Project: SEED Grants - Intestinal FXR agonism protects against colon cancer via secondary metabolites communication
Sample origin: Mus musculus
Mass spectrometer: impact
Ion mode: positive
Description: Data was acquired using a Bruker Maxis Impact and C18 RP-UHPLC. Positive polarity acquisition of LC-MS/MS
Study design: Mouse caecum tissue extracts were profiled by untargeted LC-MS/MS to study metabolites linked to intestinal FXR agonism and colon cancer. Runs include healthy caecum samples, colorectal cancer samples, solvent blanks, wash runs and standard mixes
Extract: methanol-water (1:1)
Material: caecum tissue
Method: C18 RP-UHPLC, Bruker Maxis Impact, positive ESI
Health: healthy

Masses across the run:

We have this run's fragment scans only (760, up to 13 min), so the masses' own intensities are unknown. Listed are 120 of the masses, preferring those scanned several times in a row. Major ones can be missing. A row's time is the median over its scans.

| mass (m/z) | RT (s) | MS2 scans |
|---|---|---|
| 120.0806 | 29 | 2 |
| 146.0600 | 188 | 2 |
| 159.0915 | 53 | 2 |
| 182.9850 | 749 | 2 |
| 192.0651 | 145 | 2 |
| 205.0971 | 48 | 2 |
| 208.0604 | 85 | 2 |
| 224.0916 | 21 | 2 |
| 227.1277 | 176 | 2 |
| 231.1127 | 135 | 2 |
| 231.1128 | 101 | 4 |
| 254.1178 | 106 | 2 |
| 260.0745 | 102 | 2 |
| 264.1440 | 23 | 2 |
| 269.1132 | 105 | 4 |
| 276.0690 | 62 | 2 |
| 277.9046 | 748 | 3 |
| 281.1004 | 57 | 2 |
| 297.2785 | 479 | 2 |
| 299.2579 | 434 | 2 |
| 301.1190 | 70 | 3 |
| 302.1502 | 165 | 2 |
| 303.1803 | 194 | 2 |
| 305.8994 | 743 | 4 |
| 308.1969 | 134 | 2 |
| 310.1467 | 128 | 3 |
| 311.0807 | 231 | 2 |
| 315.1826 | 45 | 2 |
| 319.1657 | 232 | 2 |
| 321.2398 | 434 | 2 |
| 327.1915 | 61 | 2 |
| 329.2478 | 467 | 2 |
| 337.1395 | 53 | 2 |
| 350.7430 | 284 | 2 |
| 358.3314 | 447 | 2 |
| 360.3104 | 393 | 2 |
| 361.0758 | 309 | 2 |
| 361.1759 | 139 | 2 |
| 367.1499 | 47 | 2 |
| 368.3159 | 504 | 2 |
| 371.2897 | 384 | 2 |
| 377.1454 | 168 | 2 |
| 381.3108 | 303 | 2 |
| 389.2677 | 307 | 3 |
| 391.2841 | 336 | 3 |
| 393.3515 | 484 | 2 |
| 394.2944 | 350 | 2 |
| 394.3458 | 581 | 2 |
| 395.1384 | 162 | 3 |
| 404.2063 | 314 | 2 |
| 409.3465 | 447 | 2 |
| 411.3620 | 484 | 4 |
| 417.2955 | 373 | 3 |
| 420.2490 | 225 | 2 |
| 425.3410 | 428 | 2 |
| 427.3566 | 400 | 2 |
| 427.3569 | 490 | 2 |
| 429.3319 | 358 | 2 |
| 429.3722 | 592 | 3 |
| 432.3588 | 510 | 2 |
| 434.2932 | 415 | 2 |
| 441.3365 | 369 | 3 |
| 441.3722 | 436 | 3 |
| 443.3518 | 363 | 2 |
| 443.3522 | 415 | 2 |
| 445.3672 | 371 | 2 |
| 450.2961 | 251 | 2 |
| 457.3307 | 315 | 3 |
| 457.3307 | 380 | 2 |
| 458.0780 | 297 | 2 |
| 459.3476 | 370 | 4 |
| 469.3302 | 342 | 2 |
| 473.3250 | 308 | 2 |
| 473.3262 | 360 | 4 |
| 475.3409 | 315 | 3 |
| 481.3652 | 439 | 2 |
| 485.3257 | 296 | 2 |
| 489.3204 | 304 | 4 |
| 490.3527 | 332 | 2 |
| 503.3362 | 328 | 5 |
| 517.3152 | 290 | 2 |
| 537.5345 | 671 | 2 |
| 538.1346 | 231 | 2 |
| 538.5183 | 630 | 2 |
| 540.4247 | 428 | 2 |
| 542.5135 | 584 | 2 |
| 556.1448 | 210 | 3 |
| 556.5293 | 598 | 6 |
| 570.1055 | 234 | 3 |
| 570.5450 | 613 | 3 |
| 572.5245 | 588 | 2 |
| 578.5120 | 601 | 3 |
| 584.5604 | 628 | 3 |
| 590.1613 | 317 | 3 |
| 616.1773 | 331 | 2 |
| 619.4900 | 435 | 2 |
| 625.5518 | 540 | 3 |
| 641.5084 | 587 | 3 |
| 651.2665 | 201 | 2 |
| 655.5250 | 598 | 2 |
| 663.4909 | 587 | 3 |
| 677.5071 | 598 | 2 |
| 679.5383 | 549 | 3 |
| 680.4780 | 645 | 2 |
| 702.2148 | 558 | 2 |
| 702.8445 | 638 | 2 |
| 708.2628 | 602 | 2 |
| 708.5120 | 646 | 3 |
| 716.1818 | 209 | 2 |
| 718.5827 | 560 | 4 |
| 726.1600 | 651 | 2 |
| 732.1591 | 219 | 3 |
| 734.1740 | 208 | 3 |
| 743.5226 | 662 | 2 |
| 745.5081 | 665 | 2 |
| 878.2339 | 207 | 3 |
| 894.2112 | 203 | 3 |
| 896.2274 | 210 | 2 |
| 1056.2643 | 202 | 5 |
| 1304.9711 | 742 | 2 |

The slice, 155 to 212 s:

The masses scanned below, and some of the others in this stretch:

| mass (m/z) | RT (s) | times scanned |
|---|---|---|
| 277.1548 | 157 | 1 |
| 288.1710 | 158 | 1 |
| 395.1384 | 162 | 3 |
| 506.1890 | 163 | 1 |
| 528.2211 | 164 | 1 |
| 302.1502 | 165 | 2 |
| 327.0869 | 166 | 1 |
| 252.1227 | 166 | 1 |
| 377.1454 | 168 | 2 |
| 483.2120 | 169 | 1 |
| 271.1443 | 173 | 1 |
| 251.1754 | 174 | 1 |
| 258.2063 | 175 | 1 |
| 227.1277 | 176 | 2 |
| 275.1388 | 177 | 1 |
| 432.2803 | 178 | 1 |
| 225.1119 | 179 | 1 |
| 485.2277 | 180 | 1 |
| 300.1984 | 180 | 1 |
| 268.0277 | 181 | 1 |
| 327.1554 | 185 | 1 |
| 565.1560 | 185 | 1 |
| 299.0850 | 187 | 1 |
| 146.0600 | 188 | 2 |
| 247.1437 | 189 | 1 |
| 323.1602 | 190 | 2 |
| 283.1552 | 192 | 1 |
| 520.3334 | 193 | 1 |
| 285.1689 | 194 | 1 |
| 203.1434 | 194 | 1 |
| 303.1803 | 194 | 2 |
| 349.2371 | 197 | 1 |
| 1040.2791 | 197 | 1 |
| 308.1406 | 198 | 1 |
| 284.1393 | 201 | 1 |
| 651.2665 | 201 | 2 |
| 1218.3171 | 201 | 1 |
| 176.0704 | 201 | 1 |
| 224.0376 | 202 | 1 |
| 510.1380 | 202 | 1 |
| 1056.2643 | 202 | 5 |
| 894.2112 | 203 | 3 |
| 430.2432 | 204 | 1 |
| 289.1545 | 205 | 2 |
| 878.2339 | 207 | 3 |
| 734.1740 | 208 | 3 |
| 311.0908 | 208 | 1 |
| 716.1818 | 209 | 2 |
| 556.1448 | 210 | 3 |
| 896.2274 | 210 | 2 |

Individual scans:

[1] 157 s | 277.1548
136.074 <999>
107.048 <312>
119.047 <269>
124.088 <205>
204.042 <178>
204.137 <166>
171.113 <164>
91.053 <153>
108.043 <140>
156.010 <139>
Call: Ion formula C15H21N2O3+; adduct and structure open. A better scan would help confirm this.

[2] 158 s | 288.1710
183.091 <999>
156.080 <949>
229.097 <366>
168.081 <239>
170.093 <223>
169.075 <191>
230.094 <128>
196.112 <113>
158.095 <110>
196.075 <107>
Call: Ion formula probably C16H22N3O2+.
Annotated peaks: m/z 156.080 C11H10N+; m/z 168.081 C12H10N+; m/z 169.075 C11H9N2+; m/z 183.091 C12H11N2+; m/z 196.075 C13H10NO+; m/z 196.112 C14H14N+; m/z 229.097 C13H13N2O2+
Ranked candidates for C16H21N3O2 [M+H]+: Zolmitriptan, CN(C)CCc1c[nH]c2ccc(CC3COC(=O)N3)cc12 (0.26); none of these (0.74)

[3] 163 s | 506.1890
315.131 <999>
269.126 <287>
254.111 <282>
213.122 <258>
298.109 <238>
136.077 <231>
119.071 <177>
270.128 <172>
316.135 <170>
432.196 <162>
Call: Low-mass fragments fit 119.071 C5H11O3+.

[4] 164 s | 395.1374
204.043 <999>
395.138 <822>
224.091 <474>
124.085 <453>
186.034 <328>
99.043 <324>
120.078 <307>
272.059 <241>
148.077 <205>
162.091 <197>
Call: C17H23N4O5S+; most likely C17H22N4O5S as [M+H]+. No structure assigned. Class: Benzene and substituted derivatives. A better scan would help confirm this.
Annotated peaks: m/z 99.043 C5H7O2+; m/z 162.091 C10H12NO+; m/z 224.091 C11H14NO4+; m/z 272.059 C11H14NO5S+; m/z 395.138 C17H23N4O5S+ (precursor)
Ranked candidates for C17H22N4O5S [M+H]+: Cc1cc(C)nc(NS(=O)(=O)c2ccc(NC3CC(O)C(CO)O3)cc2)n1 (in silico) (0.14); none of these (0.86)

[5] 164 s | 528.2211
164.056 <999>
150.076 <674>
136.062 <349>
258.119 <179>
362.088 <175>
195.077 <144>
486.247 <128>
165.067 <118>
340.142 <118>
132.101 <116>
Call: Low-mass fragments fit 150.076 C5H12NO4+.

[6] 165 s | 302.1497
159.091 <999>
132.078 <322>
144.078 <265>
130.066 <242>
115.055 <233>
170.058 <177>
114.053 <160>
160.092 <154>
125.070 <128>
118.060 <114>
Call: C16H20N3O3+; most likely C16H19N3O3 as [M+H]+. No structure assigned. Class: Carboxylic acids and derivatives.
Annotated peaks: m/z 118.060 C3H8N3O2+; m/z 130.066 C9H8N+; m/z 159.091 C10H11N2+
Ranked candidates for C16H19N3O3 [M+H]+: trp-pro, NC(Cc1c[nH]c2ccccc12)C(=O)N1CCCC1C(=O)O (0.45); prolyltryptophan, O=C(O)C(Cc1c[nH]c2ccccc12)NC(=O)C1CCCN1 (0.06); NC(Cc1cc2ccccc2[nH]1)C(=O)N1CCCC1C(=O)O (0.04); none of these (0.45)

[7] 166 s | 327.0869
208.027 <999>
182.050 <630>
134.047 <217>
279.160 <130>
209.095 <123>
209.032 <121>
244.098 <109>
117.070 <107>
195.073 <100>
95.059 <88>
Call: Ion formula probably C11H15N6O4S+.

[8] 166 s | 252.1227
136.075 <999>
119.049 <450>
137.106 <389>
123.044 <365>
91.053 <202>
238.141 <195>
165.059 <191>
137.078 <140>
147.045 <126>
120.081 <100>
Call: [M+H]+ of C13H17NO4; a weak lead is Tyr-C4:0, CCCC(=O)NC(Cc1ccc(O)cc1)C(=O)O or something close to it. Class: Carboxylic acids and derivatives.
Annotated peaks: m/z 91.053 C7H7+; m/z 119.049 C8H7O+; m/z 120.081 C8H10N+; m/z 123.044 C7H7O2+; m/z 136.075 C8H10NO+; m/z 147.045 C9H7O2+
Ranked candidates for C13H17NO4 [M+H]+: Tyr-C4:0, CCCC(=O)NC(Cc1ccc(O)cc1)C(=O)O (0.45); CC(C)C(=O)NC(Cc1ccc(O)cc1)C(=O)O (0.13); CCOC(=O)C(Cc1ccc(O)cc1)NC(C)=O (0.07); methyl 3-(4-hydroxyphenyl)-2-(propanoylamino)propanoate, CCC(=O)NC(Cc1ccc(O)cc1)C(=O)OC (0.04); none of these (0.31)

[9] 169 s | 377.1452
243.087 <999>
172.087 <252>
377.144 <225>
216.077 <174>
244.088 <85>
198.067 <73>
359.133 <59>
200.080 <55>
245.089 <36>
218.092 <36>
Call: Formula C17H20N4O6, ion [M+H]+. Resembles Riboflavin (c12cc(C)c(C)cc1n(CC(O)C(O)C(O)CO)c1nc(=O)[nH]c(=O)c-1n2) but not peak for peak; possibly an isomer. (Pteridines and derivatives).
Annotated peaks: m/z 172.087 C10H10N3+; m/z 198.067 C11H8N3O+

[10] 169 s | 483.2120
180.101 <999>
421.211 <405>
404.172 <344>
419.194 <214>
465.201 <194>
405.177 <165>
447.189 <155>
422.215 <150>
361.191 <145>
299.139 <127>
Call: Ion formula C26H31N2O7+; adduct and structure open.
Annotated peaks: m/z 180.101 C10H14NO2+; m/z 299.139 C17H19N2O3+; m/z 361.191 C23H25N2O2+; m/z 404.172 C24H24N2O4+•; m/z 419.194 C22H29NO7+•; m/z 421.211 C25H29N2O4+; m/z 447.189 C26H27N2O5+; m/z 465.201 C26H29N2O6+

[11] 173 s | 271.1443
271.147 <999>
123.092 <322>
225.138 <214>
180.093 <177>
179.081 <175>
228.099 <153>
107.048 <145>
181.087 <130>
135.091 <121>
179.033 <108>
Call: Losses from the precursor: CH2O2 to 225.138. Low-mass fragments fit 135.091 C8H11N2+.

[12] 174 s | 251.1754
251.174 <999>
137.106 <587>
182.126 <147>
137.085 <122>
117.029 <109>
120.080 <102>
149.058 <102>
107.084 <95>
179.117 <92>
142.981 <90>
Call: Ion formula probably C14H23N2O2+.

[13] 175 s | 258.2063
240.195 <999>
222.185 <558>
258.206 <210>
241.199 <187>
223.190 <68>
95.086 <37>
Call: C14H28NO3+; most likely C14H27NO3 as [M+H]+. No structure assigned.
Annotated peaks: m/z 222.185 C14H24NO+; m/z 240.195 C14H26NO2+; m/z 258.206 C14H28NO3+ (precursor)
Ranked candidates for C14H27NO3 [M+H]+: CC1NC(CCCCCCCC(=O)O)CCC1O (0.21); none of these (0.79)

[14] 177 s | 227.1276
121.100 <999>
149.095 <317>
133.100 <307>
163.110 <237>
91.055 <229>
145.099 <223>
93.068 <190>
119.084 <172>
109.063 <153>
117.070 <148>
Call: C12H19O4+; most likely C12H18O4 as [M+H]+. No structure assigned. A better scan would help confirm this.
Annotated peaks: m/z 91.055 C7H7+; m/z 117.070 C9H9+; m/z 121.100 C9H13+; m/z 133.100 C10H13+
Ranked candidates for C12H18O4 [M+H]+: 12-hydroxyjasmonic acid, O=C(O)CC1CCC(=O)C1CC=CCCO (0.15); 5-[4-(5-oxooxolan-2-yl)butyl]oxolan-2-one, O=C1CCC(CCCCC2CCC(=O)O2)O1 (0.09); 3-(2-oxo-1-oxaspiro[4.5]decan-4-yl)propanoic acid, O=C(O)CCC1CC(=O)OC12CCCCC2 (0.03); none of these (0.73)

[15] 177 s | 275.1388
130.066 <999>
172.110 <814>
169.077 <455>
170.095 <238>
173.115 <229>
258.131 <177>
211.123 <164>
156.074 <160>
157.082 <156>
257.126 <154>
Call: Ion formula probably C15H19N2O3+.

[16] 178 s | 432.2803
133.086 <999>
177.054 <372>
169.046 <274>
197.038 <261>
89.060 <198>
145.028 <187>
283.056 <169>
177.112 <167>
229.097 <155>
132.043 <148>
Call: Low-mass fragments fit 133.086 C6H13O3+, 89.060 C4H9O2+.

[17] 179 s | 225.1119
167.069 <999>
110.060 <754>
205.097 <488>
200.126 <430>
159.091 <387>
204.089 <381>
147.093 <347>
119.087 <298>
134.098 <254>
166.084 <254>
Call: Ion formula probably C12H17O4+. A better scan would help confirm this. Some main peaks are unassigned, so the spectrum may be mixed.

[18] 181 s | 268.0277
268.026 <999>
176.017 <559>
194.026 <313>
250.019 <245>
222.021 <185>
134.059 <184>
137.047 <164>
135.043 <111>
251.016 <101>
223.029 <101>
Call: Ion formula probably C11H10NO5S+.
Annotated peaks: m/z 134.059 C8H8NO+; m/z 135.043 C8H7O2+; m/z 137.047 C7H7NO2+•; m/z 176.017 C9H6NOS+; m/z 194.026 C9H8NO2S+; m/z 222.021 C10H8NO3S+; m/z 223.029 C10H9NO3S+•; m/z 268.026 C11H10NO5S+ (precursor)

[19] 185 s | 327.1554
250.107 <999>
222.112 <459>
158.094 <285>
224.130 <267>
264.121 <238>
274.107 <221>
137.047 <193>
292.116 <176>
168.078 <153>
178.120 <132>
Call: Ion formula probably C15H23N2O6+. A better scan would help confirm this.
Annotated peaks: m/z 137.047 C7H7NO2+•; m/z 168.078 C9H12O3+•; m/z 222.112 C12H16NO3+; m/z 250.107 C13H16NO4+; m/z 274.107 C15H16NO4+

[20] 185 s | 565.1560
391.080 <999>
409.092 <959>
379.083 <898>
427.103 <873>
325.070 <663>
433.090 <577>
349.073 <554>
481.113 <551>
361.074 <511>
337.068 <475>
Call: Ion formula C26H29O14+; adduct and structure open. A better scan would help confirm this.

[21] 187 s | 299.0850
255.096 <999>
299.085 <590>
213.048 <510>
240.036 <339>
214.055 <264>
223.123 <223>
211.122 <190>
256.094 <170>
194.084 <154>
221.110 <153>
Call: Ion formula probably C16H15N2O2S+. A better scan would help confirm this.

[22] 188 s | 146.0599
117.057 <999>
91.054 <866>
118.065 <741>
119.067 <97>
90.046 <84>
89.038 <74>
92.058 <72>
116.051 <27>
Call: Ion formula C9H8NO+; adduct and structure open.
Annotated peaks: m/z 89.038 C7H5+; m/z 91.054 C7H7+; m/z 117.057 C8H7N+•; m/z 118.065 C8H8N+

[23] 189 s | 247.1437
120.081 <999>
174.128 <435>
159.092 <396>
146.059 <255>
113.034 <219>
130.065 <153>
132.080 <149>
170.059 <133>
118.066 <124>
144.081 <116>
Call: Ion formula probably C14H19N2O2+.
Annotated peaks: m/z 113.034 C4H5N2O2+; m/z 118.066 C8H8N+; m/z 120.081 C8H10N+; m/z 130.065 C9H8N+; m/z 132.080 C9H10N+; m/z 144.081 C10H10N+; m/z 146.059 C9H8NO+; m/z 159.092 C10H11N2+; m/z 174.128 C12H16N+

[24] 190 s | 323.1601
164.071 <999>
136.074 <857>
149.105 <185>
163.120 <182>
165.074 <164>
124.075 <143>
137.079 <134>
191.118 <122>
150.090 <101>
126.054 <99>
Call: Ion formula probably C16H23N2O5+.
Annotated peaks: m/z 124.075 C7H10NO+; m/z 126.054 C6H8NO2+; m/z 164.071 C9H10NO2+; m/z 191.118 C11H15N2O+

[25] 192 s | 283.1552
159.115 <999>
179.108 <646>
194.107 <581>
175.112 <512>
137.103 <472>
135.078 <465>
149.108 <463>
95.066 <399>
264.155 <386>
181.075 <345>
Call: Low-mass fragments fit 149.108 C9H13N2+.

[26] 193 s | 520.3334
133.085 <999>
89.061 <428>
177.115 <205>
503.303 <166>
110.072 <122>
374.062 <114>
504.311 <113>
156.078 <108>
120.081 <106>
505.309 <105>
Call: Ion formula probably C22H50NO12+. Class: Organooxygen compounds.
Annotated peaks: m/z 133.085 C6H13O3+; m/z 177.115 C11H15NO+•; m/z 503.303 C22H47O12+

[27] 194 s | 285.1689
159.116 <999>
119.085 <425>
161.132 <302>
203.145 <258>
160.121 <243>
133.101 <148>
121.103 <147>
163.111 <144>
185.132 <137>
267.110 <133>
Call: Ion formula C15H25O5+; adduct and structure open.
Annotated peaks: m/z 119.085 C9H11+; m/z 133.101 C10H13+; m/z 159.116 C12H15+; m/z 161.132 C12H17+; m/z 163.111 C11H15O+; m/z 185.132 C14H17+

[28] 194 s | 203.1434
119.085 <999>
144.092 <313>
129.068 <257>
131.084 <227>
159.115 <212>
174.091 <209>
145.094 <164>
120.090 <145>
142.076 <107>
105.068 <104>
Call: Ion formula probably C14H19O+. The call may need more than this one scan.

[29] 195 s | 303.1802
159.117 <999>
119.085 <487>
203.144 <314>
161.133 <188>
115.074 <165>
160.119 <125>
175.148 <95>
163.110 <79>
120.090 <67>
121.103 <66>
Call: Ion formula probably C15H27O6+. A better scan would help confirm this.
Annotated peaks: m/z 119.085 C9H11+; m/z 159.117 C12H15+; m/z 161.133 C12H17+; m/z 175.148 C13H19+

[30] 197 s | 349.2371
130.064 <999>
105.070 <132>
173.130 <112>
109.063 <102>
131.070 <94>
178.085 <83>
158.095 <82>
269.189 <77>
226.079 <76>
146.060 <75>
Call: Ion formula C21H33O4+; adduct and structure open. A better scan would help confirm this.

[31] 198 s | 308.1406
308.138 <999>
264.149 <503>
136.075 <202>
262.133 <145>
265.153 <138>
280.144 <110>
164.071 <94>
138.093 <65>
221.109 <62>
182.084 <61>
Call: Ion formula probably C18H18N3O2+. A better scan would help confirm this.
Annotated peaks: m/z 136.075 C8H10NO+; m/z 164.071 C9H10NO2+; m/z 182.084 C12H10N2+•; m/z 262.133 C17H16N3+; m/z 264.149 C17H18N3+; m/z 280.144 C17H18N3O+; m/z 308.138 C18H18N3O2+ (precursor)

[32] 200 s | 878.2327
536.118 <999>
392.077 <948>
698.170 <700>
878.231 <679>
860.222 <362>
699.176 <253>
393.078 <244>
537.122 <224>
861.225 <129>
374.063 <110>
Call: Losses from the precursor: H2O to 860.222, C6H12O6 to 698.170.

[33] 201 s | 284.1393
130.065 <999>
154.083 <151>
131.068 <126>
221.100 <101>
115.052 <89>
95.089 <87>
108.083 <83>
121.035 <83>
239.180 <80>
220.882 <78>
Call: C16H18N3O2+; most likely C16H17N3O2 as [M+H]+. No structure assigned.
Annotated peaks: m/z 130.065 C9H8N+
Ranked candidates for C16H17N3O2 [M+H]+: cyclo(L-Trp-L-Pro), O=C1NC(Cc2c[nH]c3ccccc23)C(=O)N2CCCC12 (0.10); CC=C1NC(=O)C(Cc2c[nH]c3ccccc23)N(C)C1=O (0.05); none of these (0.85)

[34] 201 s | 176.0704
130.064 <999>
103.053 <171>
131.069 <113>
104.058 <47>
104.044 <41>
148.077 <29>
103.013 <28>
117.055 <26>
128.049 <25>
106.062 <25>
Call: Ion formula probably C10H10NO2+. The call may need more than this one scan.
Annotated peaks: m/z 103.053 C8H7+; m/z 130.064 C9H8N+
Ranked candidates for C10H9NO2 [M+H]+: Indole-3-acetic acid, O=C(O)Cc1c[nH]c2ccccc12 (0.45); none of these (0.55)

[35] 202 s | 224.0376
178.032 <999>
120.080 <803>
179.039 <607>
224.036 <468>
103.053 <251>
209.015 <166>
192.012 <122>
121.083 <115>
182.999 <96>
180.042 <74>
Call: C10H10NO3S+; most likely C10H9NO3S as [M+H]+. No structure assigned.
Annotated peaks: m/z 103.053 C8H7+; m/z 120.080 C8H10N+; m/z 178.032 C9H8NOS+; m/z 179.039 C9H9NOS+•; m/z 209.015 C9H7NO3S+•; m/z 224.036 C10H10NO3S+ (precursor)

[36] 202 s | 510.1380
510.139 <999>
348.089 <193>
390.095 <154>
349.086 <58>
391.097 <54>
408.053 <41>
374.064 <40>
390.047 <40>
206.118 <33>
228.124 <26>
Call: Ion formula probably C26H24NO10+. A better scan would help confirm this.

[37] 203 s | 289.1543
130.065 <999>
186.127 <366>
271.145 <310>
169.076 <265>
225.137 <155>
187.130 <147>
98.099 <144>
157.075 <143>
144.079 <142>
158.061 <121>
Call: C16H21N2O3+; most likely C16H20N2O3 as [M+H]+. No structure assigned.
Annotated peaks: m/z 130.065 C9H8N+; m/z 157.075 C10H9N2+; m/z 169.076 C11H9N2+; m/z 186.127 C13H16N+; m/z 271.145 C16H19N2O2+

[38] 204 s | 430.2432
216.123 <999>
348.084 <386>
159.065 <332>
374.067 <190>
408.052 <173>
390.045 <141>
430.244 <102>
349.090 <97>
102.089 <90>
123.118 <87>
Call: Ion formula probably C21H36NO8+.
Annotated peaks: m/z 123.118 C9H15+; m/z 159.065 C7H11O4+; m/z 216.123 C10H18NO4+; m/z 430.244 C21H36NO8+ (precursor)

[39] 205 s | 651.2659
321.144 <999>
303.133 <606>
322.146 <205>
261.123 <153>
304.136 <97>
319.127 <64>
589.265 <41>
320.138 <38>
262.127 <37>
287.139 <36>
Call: Ion formula probably C33H39N4O10+.
Annotated peaks: m/z 261.123 C14H17N2O3+; m/z 303.133 C16H19N2O4+; m/z 321.144 C16H21N2O5+; m/z 589.265 C32H37N4O7+

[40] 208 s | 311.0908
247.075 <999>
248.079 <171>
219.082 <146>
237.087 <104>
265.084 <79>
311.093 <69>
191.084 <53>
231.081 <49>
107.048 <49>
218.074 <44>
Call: Ion formula C18H15O5+; adduct and structure open. A better scan would help confirm this.
Annotated peaks: m/z 107.048 C7H7O+; m/z 247.075 C17H11O2+; m/z 311.093 C18H15O5+ (precursor)

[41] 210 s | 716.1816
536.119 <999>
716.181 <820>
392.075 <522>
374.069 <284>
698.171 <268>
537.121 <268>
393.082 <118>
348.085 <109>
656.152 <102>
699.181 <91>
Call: C41H24F2N7O4+ fits the precursor's mass; [M+H]+ of C41H23F2N7O4. Structure not assigned.
Annotated peaks: m/z 656.152 C40H20F2N5O3+; m/z 698.171 C41H22F2N7O3+; m/z 716.181 C41H24F2N7O4+ (precursor)

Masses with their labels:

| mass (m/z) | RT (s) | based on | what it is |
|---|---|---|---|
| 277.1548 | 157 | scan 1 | probably C15H21N2O3+ |
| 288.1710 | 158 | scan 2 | tentatively C16H22N3O2+ |
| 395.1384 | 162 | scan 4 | probably C17H22N4O5S [M+H]+ |
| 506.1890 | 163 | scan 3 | unknown |
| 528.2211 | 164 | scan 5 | unknown |
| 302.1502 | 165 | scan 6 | probably C16H19N3O3 [M+H]+ |
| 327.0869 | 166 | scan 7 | tentatively C11H15N6O4S+ |
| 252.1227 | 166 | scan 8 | tentatively Tyr-C4:0 or an isomer, C13H17NO4 [M+H]+ |
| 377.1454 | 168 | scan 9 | tentatively Riboflavin or an isomer, C17H20N4O6 [M+H]+ |
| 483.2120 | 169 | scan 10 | C26H31N2O7+ |
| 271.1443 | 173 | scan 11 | unknown |
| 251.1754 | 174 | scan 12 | tentatively C14H23N2O2+ |
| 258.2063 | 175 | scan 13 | probably C14H27NO3 [M+H]+ |
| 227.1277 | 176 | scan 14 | probably C12H18O4 [M+H]+ |
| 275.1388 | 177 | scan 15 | tentatively C15H19N2O3+ |
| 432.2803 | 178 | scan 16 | unknown |
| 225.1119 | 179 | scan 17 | tentatively C12H17O4+ (the spectrum may be mixed) |
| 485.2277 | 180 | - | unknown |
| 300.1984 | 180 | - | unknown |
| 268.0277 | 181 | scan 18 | tentatively C11H10NO5S+ |
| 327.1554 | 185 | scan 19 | tentatively C15H23N2O6+ |
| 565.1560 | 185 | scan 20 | probably C26H29O14+ |
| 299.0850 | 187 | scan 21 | tentatively C16H15N2O2S+ |
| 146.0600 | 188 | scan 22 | C9H8NO+ |
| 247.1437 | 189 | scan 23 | tentatively C14H19N2O2+ |
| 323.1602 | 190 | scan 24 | tentatively C16H23N2O5+ |
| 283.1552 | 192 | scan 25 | unknown |
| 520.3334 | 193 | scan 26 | tentatively C22H50NO12+ |
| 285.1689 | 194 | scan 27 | C15H25O5+ |
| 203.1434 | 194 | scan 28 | tentatively C14H19O+ |
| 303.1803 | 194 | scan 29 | tentatively C15H27O6+ |
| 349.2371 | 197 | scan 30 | probably C21H33O4+ |
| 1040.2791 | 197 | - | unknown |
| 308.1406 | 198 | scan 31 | tentatively C18H18N3O2+ |
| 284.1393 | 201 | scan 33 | probably C16H17N3O2 [M+H]+ |
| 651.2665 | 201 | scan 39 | tentatively C33H39N4O10+ |
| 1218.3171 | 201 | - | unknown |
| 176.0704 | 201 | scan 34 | tentatively C10H10NO2+ |
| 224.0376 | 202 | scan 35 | probably C10H9NO3S [M+H]+ |
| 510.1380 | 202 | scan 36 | tentatively C26H24NO10+ |
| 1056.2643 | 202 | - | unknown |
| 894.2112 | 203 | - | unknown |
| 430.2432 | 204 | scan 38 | tentatively C21H36NO8+ |
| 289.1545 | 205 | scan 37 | probably C16H20N2O3 [M+H]+ |
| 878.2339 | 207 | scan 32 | unknown |
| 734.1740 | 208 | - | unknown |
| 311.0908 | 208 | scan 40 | probably C18H15O5+ |
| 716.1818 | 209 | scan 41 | probably C41H23F2N7O4 [M+H]+ |
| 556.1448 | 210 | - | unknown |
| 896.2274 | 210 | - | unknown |